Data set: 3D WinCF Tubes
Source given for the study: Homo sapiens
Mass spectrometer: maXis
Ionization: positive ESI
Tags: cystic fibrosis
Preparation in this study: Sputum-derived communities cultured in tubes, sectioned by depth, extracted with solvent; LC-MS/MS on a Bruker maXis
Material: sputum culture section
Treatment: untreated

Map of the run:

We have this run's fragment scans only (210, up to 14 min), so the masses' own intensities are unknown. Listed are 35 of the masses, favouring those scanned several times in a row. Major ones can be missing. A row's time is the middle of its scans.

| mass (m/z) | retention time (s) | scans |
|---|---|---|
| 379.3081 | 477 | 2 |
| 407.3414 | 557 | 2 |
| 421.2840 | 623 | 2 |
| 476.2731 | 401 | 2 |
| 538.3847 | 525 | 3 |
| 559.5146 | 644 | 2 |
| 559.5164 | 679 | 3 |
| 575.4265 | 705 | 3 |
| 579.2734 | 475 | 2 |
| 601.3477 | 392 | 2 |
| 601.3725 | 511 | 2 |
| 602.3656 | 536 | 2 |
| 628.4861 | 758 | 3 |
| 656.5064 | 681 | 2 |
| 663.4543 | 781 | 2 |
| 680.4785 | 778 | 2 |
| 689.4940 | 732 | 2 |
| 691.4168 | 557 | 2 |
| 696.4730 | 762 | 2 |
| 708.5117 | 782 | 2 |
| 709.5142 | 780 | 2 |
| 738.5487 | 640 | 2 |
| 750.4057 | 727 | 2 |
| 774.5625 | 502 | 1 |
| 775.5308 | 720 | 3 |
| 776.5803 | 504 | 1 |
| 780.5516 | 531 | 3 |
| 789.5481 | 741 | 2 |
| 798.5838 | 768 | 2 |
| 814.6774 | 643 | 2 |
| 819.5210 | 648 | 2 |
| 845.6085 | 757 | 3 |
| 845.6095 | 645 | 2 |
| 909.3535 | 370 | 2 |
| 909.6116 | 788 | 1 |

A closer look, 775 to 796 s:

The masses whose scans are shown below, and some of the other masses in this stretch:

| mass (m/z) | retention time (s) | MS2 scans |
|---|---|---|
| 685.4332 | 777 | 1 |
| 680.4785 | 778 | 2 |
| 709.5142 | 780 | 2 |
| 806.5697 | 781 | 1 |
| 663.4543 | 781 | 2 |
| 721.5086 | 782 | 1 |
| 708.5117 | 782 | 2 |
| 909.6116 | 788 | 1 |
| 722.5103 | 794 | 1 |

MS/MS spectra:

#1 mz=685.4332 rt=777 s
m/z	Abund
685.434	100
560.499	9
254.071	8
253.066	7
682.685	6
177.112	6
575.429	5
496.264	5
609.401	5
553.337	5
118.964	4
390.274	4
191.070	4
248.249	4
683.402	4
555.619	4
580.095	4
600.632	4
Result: Tentative composition C42H63NaO4P+. This ion alone may not settle the call.

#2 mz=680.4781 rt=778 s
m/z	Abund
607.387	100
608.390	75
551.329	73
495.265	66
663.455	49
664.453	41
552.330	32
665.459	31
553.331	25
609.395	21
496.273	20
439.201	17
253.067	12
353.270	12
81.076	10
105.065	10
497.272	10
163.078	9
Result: Tentative composition C42H67NO4P+. Estimated probability 0.86.
Peaks: 663.455: C42H64O4P+ (NH3 lost); 607.387: C38H56O4P+ (C4H11N lost); 551.329: C34H48O4P+; 495.265: C30H40O4P+; 439.201: C26H32O4P+

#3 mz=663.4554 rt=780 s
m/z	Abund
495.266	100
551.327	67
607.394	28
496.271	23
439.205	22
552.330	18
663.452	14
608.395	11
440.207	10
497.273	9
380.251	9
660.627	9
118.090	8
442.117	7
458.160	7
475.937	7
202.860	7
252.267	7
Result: Tentative: Tris(2,4-di-tert-butylphenyl)phosphate (C42H63O4P, [M+H]+), CC(C)(C)c1cc(C(C)(C)C)ccc1OP(=O)(Oc1ccc(C(C)(C)C)cc1C(C)(C)C)Oc1ccc(C(C)(C)C)cc1C(C)(C)C, or a close isomer.
Peaks: 663.452: C42H64O4P+ (precursor); 607.394: C38H56O4P+ (C4H8 lost); 551.327: C34H48O4P+; 495.266: C30H40O4P+; 439.205: C26H32O4P+

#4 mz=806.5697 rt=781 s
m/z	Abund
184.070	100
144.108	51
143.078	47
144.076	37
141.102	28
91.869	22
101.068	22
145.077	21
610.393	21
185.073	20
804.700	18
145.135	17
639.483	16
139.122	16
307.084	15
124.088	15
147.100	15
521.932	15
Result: Tentative composition C46H81NO8P+.

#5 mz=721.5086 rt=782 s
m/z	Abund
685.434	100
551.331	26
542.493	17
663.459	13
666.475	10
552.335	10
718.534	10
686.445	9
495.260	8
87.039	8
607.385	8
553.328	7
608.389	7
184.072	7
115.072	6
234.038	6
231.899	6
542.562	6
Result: Tentative composition C44H70N2O4P+. This ion alone may not settle the call. Some main peaks are unassigned, so the spectrum may be mixed.

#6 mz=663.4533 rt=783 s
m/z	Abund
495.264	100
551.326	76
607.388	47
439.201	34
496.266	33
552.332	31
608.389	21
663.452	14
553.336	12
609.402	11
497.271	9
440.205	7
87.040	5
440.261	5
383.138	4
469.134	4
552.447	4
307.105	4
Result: C42H63O4P, seen as [M+H]+. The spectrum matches Tris(2,4-di-tert-butylphenyl)phosphate, CC(C)(C)c1cc(C(C)(C)C)ccc1OP(=O)(Oc1ccc(C(C)(C)C)cc1C(C)(C)C)Oc1ccc(C(C)(C)C)cc1C(C)(C)C (MSI level 2).
Peaks: 663.452: C42H64O4P+ (precursor); 609.402: C38H58O4P+ (C4H6 lost); 607.388: C38H56O4P+ (C4H8 lost); 551.326: C34H48O4P+; 495.264: C30H40O4P+; 439.201: C26H32O4P+; 383.138: C22H24O4P+

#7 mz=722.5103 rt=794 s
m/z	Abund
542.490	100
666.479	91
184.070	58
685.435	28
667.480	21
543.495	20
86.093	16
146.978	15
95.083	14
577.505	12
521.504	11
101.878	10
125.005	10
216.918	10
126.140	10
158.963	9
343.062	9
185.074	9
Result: Tentative composition C41H73NO7P+.
Peaks: 666.479: C38H69NO6P+ (C3H4O lost); 542.490: C36H64NO2+; 521.504: C38H65+

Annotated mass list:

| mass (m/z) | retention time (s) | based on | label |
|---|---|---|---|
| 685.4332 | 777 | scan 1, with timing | probably [M+Na]+ of the molecule that gives 663.4543 (putatively Tris(2,4-di-tert-butylphenyl)phosphate), usually a lab contaminant |
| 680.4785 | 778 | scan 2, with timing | probably [M+NH4]+ of the molecule that gives 663.4543 (putatively Tris(2,4-di-tert-butylphenyl)phosphate), usually a lab contaminant |
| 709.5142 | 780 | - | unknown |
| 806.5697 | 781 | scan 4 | tentatively C46H81NO8P+ |
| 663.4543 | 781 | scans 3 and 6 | putatively Tris(2,4-di-tert-butylphenyl)phosphate, C42H63O4P [M+H]+, usually a lab contaminant |
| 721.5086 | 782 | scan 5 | tentatively C44H70N2O4P+ (the spectrum may be mixed) |
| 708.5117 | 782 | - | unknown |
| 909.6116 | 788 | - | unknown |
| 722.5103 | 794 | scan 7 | tentatively C41H73NO7P+ |

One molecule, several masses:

- At 781 s, 3 masses probably come from one molecule, putatively Tris(2,4-di-tert-butylphenyl)phosphate (C42H63O4P), usually a lab contaminant: 663.4543 [M+H]+, 685.4332 [M+Na]+ and 680.4785 [M+NH4]+.